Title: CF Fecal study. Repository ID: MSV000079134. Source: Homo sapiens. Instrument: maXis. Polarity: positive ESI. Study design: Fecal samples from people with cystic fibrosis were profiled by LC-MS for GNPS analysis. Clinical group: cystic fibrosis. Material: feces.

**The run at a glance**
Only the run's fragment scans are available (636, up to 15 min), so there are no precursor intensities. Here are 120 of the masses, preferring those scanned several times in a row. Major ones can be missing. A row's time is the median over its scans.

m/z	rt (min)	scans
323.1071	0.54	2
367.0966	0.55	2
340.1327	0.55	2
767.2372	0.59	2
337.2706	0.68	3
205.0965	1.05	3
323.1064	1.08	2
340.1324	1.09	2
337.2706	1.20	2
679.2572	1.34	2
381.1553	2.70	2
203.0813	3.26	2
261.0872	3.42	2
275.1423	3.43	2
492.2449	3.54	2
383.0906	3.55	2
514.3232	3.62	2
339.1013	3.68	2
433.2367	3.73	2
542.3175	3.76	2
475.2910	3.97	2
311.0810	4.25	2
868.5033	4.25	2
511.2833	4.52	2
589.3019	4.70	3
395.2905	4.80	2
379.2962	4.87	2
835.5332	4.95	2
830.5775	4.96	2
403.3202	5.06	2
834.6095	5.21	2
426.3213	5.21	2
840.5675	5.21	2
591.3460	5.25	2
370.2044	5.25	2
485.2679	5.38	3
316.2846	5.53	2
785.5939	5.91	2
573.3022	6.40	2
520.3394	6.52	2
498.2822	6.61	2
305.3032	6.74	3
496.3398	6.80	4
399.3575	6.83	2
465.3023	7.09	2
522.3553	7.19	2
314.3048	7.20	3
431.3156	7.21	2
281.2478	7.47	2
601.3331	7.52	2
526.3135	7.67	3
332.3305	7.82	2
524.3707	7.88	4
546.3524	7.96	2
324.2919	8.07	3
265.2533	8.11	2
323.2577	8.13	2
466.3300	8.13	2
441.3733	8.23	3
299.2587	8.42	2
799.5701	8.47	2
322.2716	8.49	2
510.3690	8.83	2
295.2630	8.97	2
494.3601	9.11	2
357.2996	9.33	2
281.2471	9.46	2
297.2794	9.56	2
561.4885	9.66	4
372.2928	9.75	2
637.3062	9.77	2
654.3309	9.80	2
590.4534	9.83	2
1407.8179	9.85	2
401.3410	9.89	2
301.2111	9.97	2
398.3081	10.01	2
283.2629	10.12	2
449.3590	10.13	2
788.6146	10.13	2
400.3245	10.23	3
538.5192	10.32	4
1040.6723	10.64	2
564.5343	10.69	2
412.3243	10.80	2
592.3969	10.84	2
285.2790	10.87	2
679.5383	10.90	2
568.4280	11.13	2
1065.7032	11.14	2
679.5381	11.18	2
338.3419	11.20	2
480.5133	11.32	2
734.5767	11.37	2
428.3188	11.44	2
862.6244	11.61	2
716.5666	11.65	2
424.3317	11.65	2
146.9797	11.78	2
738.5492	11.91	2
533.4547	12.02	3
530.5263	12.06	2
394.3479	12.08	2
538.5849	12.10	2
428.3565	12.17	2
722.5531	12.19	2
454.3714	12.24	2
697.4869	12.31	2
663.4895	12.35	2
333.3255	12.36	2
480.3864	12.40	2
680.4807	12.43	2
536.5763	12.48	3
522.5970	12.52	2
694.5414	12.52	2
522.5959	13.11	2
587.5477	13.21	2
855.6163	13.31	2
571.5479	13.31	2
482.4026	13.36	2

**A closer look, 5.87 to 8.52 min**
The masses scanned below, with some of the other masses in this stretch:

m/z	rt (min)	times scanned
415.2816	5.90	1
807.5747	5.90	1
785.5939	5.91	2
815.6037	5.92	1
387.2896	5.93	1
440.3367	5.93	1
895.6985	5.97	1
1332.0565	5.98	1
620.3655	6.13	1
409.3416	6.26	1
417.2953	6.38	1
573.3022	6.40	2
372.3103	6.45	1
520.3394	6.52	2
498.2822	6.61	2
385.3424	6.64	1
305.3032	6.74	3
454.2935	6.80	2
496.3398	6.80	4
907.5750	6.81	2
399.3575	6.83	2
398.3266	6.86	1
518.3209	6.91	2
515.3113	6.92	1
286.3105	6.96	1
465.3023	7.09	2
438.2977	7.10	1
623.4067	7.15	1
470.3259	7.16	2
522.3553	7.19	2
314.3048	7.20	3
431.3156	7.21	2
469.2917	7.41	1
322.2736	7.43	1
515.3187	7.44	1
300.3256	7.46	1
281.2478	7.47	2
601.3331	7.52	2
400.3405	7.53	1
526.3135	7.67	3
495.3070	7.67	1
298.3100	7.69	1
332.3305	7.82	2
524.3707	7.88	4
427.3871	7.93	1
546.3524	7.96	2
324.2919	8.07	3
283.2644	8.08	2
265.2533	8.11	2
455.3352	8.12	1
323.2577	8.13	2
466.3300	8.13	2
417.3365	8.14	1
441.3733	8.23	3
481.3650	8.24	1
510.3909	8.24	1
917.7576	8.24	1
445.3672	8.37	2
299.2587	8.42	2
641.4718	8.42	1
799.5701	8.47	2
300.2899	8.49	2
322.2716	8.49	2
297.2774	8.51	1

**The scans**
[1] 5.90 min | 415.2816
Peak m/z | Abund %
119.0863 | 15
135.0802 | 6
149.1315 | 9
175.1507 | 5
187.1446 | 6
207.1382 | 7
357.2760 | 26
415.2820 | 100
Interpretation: Composition C24H40NaO4+; not identified further. Estimated probability 1.00. Likely class: Steroids and steroid derivatives. Possibly formed in the source.
Peaks: 135.0802: C9H11O+ | 149.1315: C11H17+ | 207.1382: C13H19O2+ | 357.2760: C22H38NaO2+ (loss of C2H2O2) | 415.2820: precursor

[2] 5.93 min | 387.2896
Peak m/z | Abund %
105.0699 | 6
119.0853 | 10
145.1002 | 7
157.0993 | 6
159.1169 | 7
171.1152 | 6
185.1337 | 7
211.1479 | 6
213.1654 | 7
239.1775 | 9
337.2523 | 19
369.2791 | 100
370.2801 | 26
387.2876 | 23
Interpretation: Composition C25H39O3+; not identified further. Estimated probability 1.00. Likely class: Steroids and steroid derivatives.
Peaks: 105.0699: C8H9+ | 119.0853: C9H11+ | 145.1002: C11H13+ | 159.1169: C12H15+ | 211.1479: C16H19+ | 337.2523: C24H33O+ | 369.2791: C25H37O2+ (loss of H2O) | 387.2876: precursor

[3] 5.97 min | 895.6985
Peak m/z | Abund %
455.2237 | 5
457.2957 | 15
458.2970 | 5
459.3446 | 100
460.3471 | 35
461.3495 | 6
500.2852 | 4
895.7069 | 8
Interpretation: Composition C54H96NaO8+; not identified further. Estimated probability 1.00. Likely class: Steroids and steroid derivatives.
Peaks: 457.2957: C28H41O5+ | 895.7069: precursor

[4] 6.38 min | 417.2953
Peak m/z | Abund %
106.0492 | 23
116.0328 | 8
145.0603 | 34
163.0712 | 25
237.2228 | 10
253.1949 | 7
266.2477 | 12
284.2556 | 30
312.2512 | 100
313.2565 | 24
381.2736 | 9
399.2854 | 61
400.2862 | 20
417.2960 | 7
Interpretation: Ion C21H41N2O6+, likely [M+H]+ of C21H40N2O6; structure open. Estimated probability 0.98. Likely class: Carboxylic acids and derivatives.
Chance of each structure for C21H40N2O6 [M+H]+: CCCCCCCCCCCCCC(O)CC(=O)NCC(=O)NC(CO)C(=O)O (in silico) (20%) | CC(C)CCCCCCCCCCC(O)CC(=O)NCC(=O)NC(CO)C(=O)O (in silico) (4%) | something else (76%)
Peaks: 106.0492: C3H8NO3+ | 145.0603: C5H9N2O3+ | 163.0712: C5H11N2O4+ | 253.1949: C19H25+ | 266.2477: C17H32NO+ | 312.2512: C18H34NO3+ | 381.2736: C21H37N2O4+ (loss of 2 H2O) | 399.2854: C21H39N2O5+ (loss of H2O) | 417.2960: precursor

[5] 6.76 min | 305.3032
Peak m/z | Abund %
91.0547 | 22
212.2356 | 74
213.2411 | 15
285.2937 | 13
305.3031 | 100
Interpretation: Composition C21H38N+; not identified further. What was isolated is the M+1 isotope of that ion.

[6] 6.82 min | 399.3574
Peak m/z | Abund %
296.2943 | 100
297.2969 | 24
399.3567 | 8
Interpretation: Likely pendecamaine, CCCCCCCCCCCCCCCC(=O)NCCC[N+](C)(C)CC(=O)[O-] or a close isomer (C23H46N2O3, [M+H]+). Estimated probability 0.80. Likely class: Carboxylic acids and derivatives.
Peaks: 296.2943: C19H38NO+ | 399.3567: precursor

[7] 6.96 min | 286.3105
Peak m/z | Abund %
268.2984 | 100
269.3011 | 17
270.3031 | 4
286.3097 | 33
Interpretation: Ion C18H40NO+, likely [M+H]+ of C18H39NO; structure open. Estimated probability 0.99.
Peaks: 268.2984: C18H38N+ (loss of H2O) | 286.3097: precursor

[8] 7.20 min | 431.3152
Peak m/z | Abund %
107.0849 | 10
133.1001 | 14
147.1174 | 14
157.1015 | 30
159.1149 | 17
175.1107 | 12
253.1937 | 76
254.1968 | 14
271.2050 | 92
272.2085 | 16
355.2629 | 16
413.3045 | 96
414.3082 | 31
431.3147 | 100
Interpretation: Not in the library, but it fragments like diosgenin (CC1CCC2(OC1)OC1CC3C4CC=C5CC(O)CCC5(C)C4CCC3(C)C1C2C) offset by +15.9949 = +O. Ion C27H43O4+, neutral C27H42O4. Treat the relationship as a lead only.
Peaks: 107.0849: C8H11+ | 133.1001: C10H13+ | 147.1174: C11H15+ | 157.1015: C12H13+ | 175.1107: C12H15O+ | 253.1937: C19H25+ | 271.2050: C19H27O+ | 431.3147: precursor

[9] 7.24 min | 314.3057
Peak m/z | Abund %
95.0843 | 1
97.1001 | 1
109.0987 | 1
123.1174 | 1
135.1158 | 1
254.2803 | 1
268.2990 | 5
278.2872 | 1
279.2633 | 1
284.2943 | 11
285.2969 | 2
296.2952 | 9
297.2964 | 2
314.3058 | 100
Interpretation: Composition C19H40NO2+; not identified further. Estimated probability 1.00.
Chance of each structure for C19H39NO2 [M+H]+: 2-amino-1-hydroxynonadecan-3-one, CCCCCCCCCCCCCCCCC(=O)C(N)CO (21%) | something else (79%)
Peaks: 97.1001: C7H13+ | 123.1174: C9H15+ | 135.1158: C10H15+ | 268.2990: C18H38N+ (loss of CH2O2) | 284.2943: C18H38NO+ (loss of CH2O) | 296.2952: C19H38NO+ (loss of H2O) | 314.3058: precursor

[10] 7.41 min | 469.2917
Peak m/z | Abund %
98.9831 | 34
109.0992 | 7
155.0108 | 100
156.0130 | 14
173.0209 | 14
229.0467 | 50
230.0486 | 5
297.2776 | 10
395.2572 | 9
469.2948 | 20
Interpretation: Lipid LPG O-16:1 (C22H45O8P, [M+H]+); chains and positions are not fixed. Estimated probability 0.94.
Peaks: 98.9831: H4O4P+ | 155.0108: C3H8O5P+ | 173.0209: C3H10O6P+ | 229.0467: C6H14O7P+ | 297.2776: C19H37O2+ | 469.2948: precursor

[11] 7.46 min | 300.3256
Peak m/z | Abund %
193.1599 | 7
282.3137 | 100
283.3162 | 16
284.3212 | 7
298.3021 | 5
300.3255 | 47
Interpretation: Ion C19H42NO+, likely [M+H]+ of C19H41NO; structure open. Estimated probability 0.98.
Chance of each structure for C19H41NO [M+H]+: 1-aminononadecan-2-ol, CCCCCCCCCCCCCCCCCC(O)CN (12%) | something else (88%)
Peaks: 282.3137: C19H40N+ (loss of H2O) | 300.3255: precursor

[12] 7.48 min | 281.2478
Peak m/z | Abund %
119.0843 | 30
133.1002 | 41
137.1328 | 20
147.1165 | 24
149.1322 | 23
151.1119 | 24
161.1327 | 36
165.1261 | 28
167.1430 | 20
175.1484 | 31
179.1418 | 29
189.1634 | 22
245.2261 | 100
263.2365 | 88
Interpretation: Ion C18H33O2+, likely [M+H]+ of C18H32O2; structure open. Estimated probability 0.81. Likely class: Fatty Acyls.
Peaks: 119.0843: C9H11+ | 133.1002: C10H13+ | 137.1328: C10H17+ | 147.1165: C11H15+ | 149.1322: C11H17+ | 151.1119: C10H15O+ | 165.1261: C11H17O+ | 167.1430: C11H19O+ | 179.1418: C12H19O+ | 245.2261: C18H29+ (loss of 2 H2O) | 263.2365: C18H31O+ (loss of H2O)

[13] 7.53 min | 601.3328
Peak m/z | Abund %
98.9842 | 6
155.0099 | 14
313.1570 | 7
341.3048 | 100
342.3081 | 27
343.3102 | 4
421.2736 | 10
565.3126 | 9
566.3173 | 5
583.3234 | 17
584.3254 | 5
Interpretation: Probably LPI 18:0, C27H53O12P, as [M+H]+. Estimated probability 0.78.
Peaks: 98.9842: H4O4P+ | 155.0099: C3H8O5P+ | 341.3048: C21H41O3+ | 565.3126: C27H50O10P+ (loss of 2 H2O) | 583.3234: C27H52O11P+ (loss of H2O)

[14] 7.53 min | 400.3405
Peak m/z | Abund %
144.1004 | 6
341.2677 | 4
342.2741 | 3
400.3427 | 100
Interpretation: Ion formula probably C23H46NO4+. Estimated probability 0.65.
Peaks: 341.2677: C20H37O4+ (loss of C3H9N) | 400.3427: precursor

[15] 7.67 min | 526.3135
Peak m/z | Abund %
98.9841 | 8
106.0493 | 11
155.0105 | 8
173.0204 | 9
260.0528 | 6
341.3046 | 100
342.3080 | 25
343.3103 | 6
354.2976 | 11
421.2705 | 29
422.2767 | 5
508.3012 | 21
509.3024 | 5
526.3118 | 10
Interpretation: Probably LPS 18:0, C24H48NO9P, as [M+H]+. Estimated probability 0.74.
Peaks: 98.9841: H4O4P+ | 106.0493: C3H8NO3+ | 155.0105: C3H8O5P+ | 173.0204: C3H10O6P+ | 260.0528: C6H15NO8P+ | 341.3046: C21H41O3+ | 421.2705: C21H42O6P+ | 508.3012: C24H47NO8P+ (loss of H2O) | 526.3118: precursor

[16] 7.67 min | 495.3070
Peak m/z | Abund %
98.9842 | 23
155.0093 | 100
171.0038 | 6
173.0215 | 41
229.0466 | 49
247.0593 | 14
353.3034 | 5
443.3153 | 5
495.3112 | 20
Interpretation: Ion C24H48O8P+, likely [M+H]+ of C24H47O8P; structure open. Estimated probability 0.94. Likely class: Glycerophospholipids.
Peaks: 98.9842: H4O4P+ | 155.0093: C3H8O5P+ | 173.0215: C3H10O6P+ | 229.0466: C6H14O7P+ | 353.3034: C22H41O3+ | 495.3112: precursor

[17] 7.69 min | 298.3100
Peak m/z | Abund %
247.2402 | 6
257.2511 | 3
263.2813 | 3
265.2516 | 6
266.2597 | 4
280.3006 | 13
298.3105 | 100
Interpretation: Composition C19H40NO+; not identified further.

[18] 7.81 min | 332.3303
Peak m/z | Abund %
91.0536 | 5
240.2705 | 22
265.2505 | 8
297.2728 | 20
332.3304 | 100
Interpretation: Composition C23H42N+; not identified further.

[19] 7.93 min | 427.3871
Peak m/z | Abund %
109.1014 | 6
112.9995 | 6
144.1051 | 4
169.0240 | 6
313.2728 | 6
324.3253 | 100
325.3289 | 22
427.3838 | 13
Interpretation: Ion C25H51N2O3+, likely [M+H]+ of C25H50N2O3; structure open. Estimated probability 0.83.
Chance of each structure for C25H50N2O3 [M+H]+: carboxymethyl-dimethyl-[3-(octadecanoylamino)propyl]azanium, CCCCCCCCCCCCCCCCCC(=O)NCCC[N+](C)(C)CC(=O)[O-] (12%) | something else (88%)
Peaks: 109.1014: C8H13+ | 313.2728: C19H37O3+ | 324.3253: C21H42NO+ | 427.3838: precursor

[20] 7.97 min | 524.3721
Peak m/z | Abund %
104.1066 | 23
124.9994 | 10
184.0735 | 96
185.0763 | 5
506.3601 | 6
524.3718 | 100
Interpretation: LPC 18:0, C26H54NO7P, [M+H]+; lysophosphatidylcholine by its class-specific fragments.
Peaks: 104.1066: C5H14NO+ | 124.9994: C2H6O4P+ | 184.0735: C5H15NO4P+ | 506.3601: C26H53NO6P+ (loss of H2O) | 524.3718: precursor

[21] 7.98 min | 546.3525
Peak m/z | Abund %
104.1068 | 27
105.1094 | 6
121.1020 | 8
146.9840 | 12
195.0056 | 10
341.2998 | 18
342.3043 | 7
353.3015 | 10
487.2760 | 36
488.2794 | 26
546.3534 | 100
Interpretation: Appears at about the same time as scan 20, and together they fit one molecule, C26H54NO7P, as [M+H]+ there and [M+Na]+ here. Tentatively the lipid LPC 18:0 (C26H54NO7P, [M+Na]+). Estimated probability 0.52.
Peaks: 104.1068: C5H14NO+ | 146.9840: C4H4O4P+ | 353.3015: C20H42NaO3+ | 487.2760: C23H45NaO7P+ (loss of C3H9N) | 546.3534: precursor

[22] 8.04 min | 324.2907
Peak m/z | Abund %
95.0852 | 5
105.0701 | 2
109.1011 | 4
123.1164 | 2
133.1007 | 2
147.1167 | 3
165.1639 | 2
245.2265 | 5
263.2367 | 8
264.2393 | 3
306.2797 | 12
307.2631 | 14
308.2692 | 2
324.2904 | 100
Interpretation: Ion C20H38NO2+, likely [M+H]+ of C20H37NO2; structure open. Estimated probability 0.94.
Peaks: 95.0852: C7H11+ | 105.0701: C8H9+ | 109.1011: C8H13+ | 123.1164: C9H15+ | 133.1007: C10H13+ | 147.1167: C11H15+ | 165.1639: C12H21+ | 245.2265: C18H29+ | 263.2367: C18H31O+ (loss of C2H7NO) | 306.2797: C20H36NO+ (loss of H2O) | 307.2631: C20H35O2+ (loss of NH3) | 324.2904: precursor

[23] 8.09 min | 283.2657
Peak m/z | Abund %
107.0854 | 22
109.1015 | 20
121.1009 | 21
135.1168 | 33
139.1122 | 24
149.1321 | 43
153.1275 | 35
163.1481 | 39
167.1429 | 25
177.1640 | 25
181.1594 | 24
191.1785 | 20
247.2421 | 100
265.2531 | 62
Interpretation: Unassigned.

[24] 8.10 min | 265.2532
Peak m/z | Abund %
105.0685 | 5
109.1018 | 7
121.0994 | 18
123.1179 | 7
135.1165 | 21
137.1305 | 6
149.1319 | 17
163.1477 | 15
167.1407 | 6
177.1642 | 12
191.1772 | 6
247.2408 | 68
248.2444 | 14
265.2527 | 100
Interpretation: Ion C18H33O+, likely [M+H-H2O]+ of C18H34O2; structure open. This scan alone may not settle the call. Estimated probability 0.78.
Peaks: 109.1018: C8H13+ | 135.1165: C10H15+ | 149.1319: C11H17+ | 163.1477: C12H19+ | 177.1642: C13H21+ (loss of C5H12O) | 247.2408: C18H31+ (loss of H2O) | 265.2527: precursor

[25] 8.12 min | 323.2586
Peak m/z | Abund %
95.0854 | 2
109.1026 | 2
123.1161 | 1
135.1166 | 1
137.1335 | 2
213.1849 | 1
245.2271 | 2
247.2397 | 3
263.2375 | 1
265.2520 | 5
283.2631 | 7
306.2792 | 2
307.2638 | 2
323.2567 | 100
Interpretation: Composition C20H35O3+; not identified further. This scan alone may not settle the call. Estimated probability 0.91.
Peaks: 95.0854: C7H11+ | 123.1161: C9H15+ | 135.1166: C10H15+ | 213.1849: C13H25O2+ | 245.2271: C18H29+ (loss of C2H6O3) | 263.2375: C18H31O+ (loss of C2H4O2) | 265.2520: C18H33O+ (loss of C2H2O2) | 323.2567: precursor

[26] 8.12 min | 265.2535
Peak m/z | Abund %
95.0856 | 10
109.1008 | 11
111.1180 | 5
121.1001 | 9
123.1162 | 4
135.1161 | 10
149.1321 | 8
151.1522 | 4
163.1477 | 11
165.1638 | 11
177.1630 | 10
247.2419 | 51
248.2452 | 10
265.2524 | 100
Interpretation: Composition C18H33O+; not identified further. This scan alone may not settle the call. Estimated probability 0.94.
Peaks: 95.0856: C7H11+ | 109.1008: C8H13+ | 121.1001: C9H13+ | 123.1162: C9H15+ | 135.1161: C10H15+ | 149.1321: C11H17+ | 163.1477: C12H19+ | 165.1638: C12H21+ | 177.1630: C13H21+ (loss of C5H12O) | 247.2419: C18H31+ (loss of H2O) | 265.2524: precursor

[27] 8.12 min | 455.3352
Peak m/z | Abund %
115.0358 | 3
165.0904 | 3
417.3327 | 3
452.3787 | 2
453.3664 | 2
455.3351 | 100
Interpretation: Ion formula probably C24H48NaO6+.

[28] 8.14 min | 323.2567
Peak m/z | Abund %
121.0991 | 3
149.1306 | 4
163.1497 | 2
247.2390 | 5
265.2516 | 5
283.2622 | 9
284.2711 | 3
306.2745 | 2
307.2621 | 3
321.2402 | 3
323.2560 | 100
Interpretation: Composition C20H35O3+; not identified further. This scan alone may not settle the call.

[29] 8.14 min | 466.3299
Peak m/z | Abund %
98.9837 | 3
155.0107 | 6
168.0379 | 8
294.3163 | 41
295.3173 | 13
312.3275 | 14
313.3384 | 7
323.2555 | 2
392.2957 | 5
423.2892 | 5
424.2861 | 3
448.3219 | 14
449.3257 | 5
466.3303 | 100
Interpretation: Composition C23H49NO6P+; not identified further. This scan alone may not settle the call.

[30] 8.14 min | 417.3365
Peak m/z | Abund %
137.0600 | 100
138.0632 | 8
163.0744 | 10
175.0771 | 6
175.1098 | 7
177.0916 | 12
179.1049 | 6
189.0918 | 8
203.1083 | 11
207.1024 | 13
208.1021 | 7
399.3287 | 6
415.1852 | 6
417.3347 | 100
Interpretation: Composition C27H45O3+; not identified further. This scan alone may not settle the call. Estimated probability 0.92.
Peaks: 137.0600: C8H9O2+ | 163.0744: C10H11O2+ | 177.0916: C11H13O2+ | 417.3347: precursor

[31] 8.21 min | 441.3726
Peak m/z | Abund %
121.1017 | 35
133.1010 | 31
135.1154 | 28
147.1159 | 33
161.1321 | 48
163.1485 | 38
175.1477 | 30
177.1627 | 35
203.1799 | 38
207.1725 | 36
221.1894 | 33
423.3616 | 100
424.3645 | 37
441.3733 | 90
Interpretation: Composition C30H49O2+; not identified further. Estimated probability 1.00. Likely class: Prenol lipids.
Peaks: 121.1017: C9H13+ | 133.1010: C10H13+ | 147.1159: C11H15+ | 161.1321: C12H17+ | 163.1485: C12H19+ | 175.1477: C13H19+ | 177.1627: C13H21+ | 203.1799: C15H23+ | 221.1894: C15H25O+ | 423.3616: C30H47O+ (loss of H2O) | 441.3733: precursor

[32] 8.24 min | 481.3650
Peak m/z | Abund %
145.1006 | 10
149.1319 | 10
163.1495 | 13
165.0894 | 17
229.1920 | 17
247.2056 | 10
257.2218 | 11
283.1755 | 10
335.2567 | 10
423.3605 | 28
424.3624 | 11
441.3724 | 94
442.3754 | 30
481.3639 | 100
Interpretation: Ion C30H50NaO3+, likely [M+Na]+ of C30H50O3; structure open. This scan alone may not settle the call. Estimated probability 0.81.
Peaks: 145.1006: C11H13+ | 149.1319: C11H17+ | 247.2056: C17H27O+ | 441.3724: C30H49O2+ (loss of HNaO) | 481.3639: precursor

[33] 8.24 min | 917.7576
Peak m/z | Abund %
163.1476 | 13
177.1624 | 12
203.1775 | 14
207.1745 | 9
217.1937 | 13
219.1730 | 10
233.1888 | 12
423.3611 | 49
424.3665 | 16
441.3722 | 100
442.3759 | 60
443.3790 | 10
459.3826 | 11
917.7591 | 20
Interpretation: Elutes with scan 32, and the two masses fit one molecule, C30H50O3, as [M+Na]+ there and [2M+H]+ here. That would make the ion C60H101O6+.
Peaks: 163.1476: C12H19+ | 207.1745: C14H23O+ | 217.1937: C16H25+ | 219.1730: C15H23O+ | 233.1888: C16H25O+ | 423.3611: C30H47O+ | 441.3722: C30H49O2+ | 459.3826: C30H51O3+ | 917.7591: precursor

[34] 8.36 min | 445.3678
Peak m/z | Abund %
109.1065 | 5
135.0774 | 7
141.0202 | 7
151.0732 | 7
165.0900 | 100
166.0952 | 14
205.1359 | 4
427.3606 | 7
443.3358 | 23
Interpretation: Ion C29H49O3+, likely [M+H]+ of C29H48O3; structure open. Estimated probability 0.83. Likely class: Prenol lipids.
Chance of each structure for C29H48O3 [M+H]+: Cc1c(C)c2c(c(C)c1O)CCC(C)(CCCC(C)CCCC(C)CCCC(C)C=O)O2 (in silico) (8%) | Cc1c(C)c2c(c(C)c1O)CC(=O)C(C)(CCCC(C)CCCC(C)CCCC(C)C)O2 (4%) | Cc1c(C)c2c(c(C)c1O)CCC(C)(CCCC(C)CCCC(C)CCCC1(C)CO1)O2 (in silico) (4%) | something else (84%)
Peaks: 165.0900: C10H13O2+

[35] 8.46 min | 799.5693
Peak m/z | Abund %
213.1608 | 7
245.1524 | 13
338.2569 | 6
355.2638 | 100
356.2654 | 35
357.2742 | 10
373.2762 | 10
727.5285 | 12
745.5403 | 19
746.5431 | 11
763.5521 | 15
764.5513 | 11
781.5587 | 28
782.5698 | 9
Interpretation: [M+H]+ of C48H78O9; a weak lead is CC(CCC(=O)OC1CCC2(C)C(C1)CC(O)C1C2CC(O)C2(C)C(C(C)CCC(=O)O)CCC12)C1CCC2C3C(O)CC4CC(O)CCC4(C)C3CC(O)C12C or something close to it. Estimated probability 0.52.
Chance of each structure for C48H78O9 [M+H]+: CC(CCC(=O)OC1CCC2(C)C(C1)CC(O)C1C2CC(O)C2(C)C(C(C)CCC(=O)O)CCC12)C1CCC2C3C(O)CC4CC(O)CCC4(C)C3CC(O)C12C (34%) | CC(CCC(=O)OC(=O)CCC(C)C1CCC2C3C(O)CC4CC(O)CCC4(C)C3CC(O)C12C)C1CCC2C3C(O)CC4CC(O)CCC4(C)C3CC(O)C12C (7%) | something else (59%)
Peaks: 245.1524: C16H21O2+ | 355.2638: C24H35O2+ | 727.5285: C48H71O5+ | 745.5403: C48H73O6+ (loss of 3 H2O) | 746.5431: C48H74O6+• | 763.5521: C48H75O7+ (loss of 2 H2O) | 781.5587: C48H77O8+ (loss of H2O)

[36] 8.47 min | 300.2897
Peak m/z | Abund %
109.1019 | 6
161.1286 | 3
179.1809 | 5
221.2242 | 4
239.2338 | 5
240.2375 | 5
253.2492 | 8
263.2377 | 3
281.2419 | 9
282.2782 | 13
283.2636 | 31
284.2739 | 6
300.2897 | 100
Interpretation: [M+H]+ of C18H37NO2; a weak lead is Palmitoylethanolamide, CCCCCCCCCCCCCCCC(=O)NCCO or something close to it. Estimated probability 0.58.
Chance of each structure for C18H37NO2 [M+H]+: Palmitoylethanolamide, CCCCCCCCCCCCCCCC(=O)NCCO (34%) | N-(3-hydroxypropyl)pentadecanamide, CCCCCCCCCCCCCCC(=O)NCCCO (3%) | something else (63%)
Peaks: 109.1019: C8H13+ | 282.2782: C18H36NO+ (loss of H2O) | 283.2636: C18H35O2+ (loss of NH3) | 300.2897: precursor

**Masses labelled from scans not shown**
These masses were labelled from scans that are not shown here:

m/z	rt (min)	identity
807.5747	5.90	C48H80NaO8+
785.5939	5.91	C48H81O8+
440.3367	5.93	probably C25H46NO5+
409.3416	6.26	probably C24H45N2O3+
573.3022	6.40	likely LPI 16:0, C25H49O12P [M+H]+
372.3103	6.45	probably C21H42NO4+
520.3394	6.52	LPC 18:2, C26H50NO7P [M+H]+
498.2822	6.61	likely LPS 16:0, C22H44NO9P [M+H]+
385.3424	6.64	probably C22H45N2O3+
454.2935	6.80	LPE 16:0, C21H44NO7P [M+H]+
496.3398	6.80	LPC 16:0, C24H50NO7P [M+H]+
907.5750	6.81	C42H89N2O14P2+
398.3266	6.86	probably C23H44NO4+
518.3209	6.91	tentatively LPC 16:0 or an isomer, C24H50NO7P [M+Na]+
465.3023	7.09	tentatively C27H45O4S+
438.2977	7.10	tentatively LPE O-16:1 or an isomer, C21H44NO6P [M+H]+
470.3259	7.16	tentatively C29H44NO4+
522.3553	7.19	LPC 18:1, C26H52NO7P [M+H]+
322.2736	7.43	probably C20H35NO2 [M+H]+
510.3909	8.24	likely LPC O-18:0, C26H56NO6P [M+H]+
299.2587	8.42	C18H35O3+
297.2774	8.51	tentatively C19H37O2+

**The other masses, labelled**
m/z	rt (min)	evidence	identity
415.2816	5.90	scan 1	C24H40NaO4+
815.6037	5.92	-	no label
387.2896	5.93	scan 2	C25H39O3+
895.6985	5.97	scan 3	C54H96NaO8+
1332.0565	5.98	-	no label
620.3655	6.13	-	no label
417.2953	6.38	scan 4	probably C21H40N2O6 [M+H]+
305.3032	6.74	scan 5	perhaps an isotope peak of C21H38N+
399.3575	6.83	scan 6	likely pendecamaine or an isomer, C23H46N2O3 [M+H]+, usually a lab contaminant
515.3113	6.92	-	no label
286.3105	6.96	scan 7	probably C18H39NO [M+H]+
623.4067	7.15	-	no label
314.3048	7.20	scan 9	C19H40NO2+
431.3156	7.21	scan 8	C27H43O4+
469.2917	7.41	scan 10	LPG O-16:1, C22H45O8P [M+H]+
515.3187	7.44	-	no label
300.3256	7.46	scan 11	probably C19H41NO [M+H]+
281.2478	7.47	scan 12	probably C18H32O2 [M+H]+
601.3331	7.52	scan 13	likely LPI 18:0, C27H53O12P [M+H]+
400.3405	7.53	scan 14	tentatively C23H46NO4+
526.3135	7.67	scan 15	likely LPS 18:0, C24H48NO9P [M+H]+
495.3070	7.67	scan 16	probably C24H47O8P [M+H]+
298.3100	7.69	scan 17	probably C19H40NO+
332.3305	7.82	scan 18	probably C23H42N+
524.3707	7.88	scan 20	LPC 18:0, C26H54NO7P [M+H]+
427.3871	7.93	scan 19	probably C25H50N2O3 [M+H]+
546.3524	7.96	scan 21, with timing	probably [M+Na]+ of the molecule that gives 524.3707 (LPC 18:0)
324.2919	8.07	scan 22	probably C20H37NO2 [M+H]+
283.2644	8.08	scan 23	no label
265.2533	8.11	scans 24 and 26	probably C18H34O2 [M+H-H2O]+
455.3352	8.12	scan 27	tentatively C24H48NaO6+
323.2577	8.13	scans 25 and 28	probably C20H35O3+
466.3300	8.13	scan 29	probably C23H49NO6P+
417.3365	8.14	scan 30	probably C27H45O3+
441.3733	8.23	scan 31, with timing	probably [M+H-H2O]+ of the molecule that gives 481.3650 (C30H50O3)
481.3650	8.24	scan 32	probably C30H50O3 [M+Na]+
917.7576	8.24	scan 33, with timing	probably [2M+H]+ of the molecule that gives 481.3650 (C30H50O3)
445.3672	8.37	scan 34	probably C29H48O3 [M+H]+
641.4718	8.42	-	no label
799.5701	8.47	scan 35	tentatively CC(CCC(=O)OC1CCC2(C)C(C1)CC(O)C1C2CC(O)C2(C)C(C(C)CCC(=O)O)CCC12)C1CCC2C3C(O)CC4CC(O)CCC4(C)C3CC(O)C12C or an isomer, C48H78O9 [M+H]+
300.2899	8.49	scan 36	tentatively Palmitoylethanolamide or an isomer, C18H37NO2 [M+H]+
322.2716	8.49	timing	probably [M+Na]+ of the molecule that gives 300.2899 (tentatively Palmitoylethanolamide or an isomer)

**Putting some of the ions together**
- At 7.88 min, 2 masses probably come from one molecule, LPC 18:0 (C26H54NO7P): 524.3707 [M+H]+ and 546.3524 [M+Na]+.
- At 8.24 min, 3 masses probably come from one molecule, C30H50O3: 481.3650 [M+Na]+, 441.3733 [M+H-H2O]+ and 917.7576 [2M+H]+.
- At 8.49 min, 2 masses probably come from one molecule, tentatively Palmitoylethanolamide or an isomer (C18H37NO2): 300.2899 [M+H]+ and 322.2716 [M+Na]+.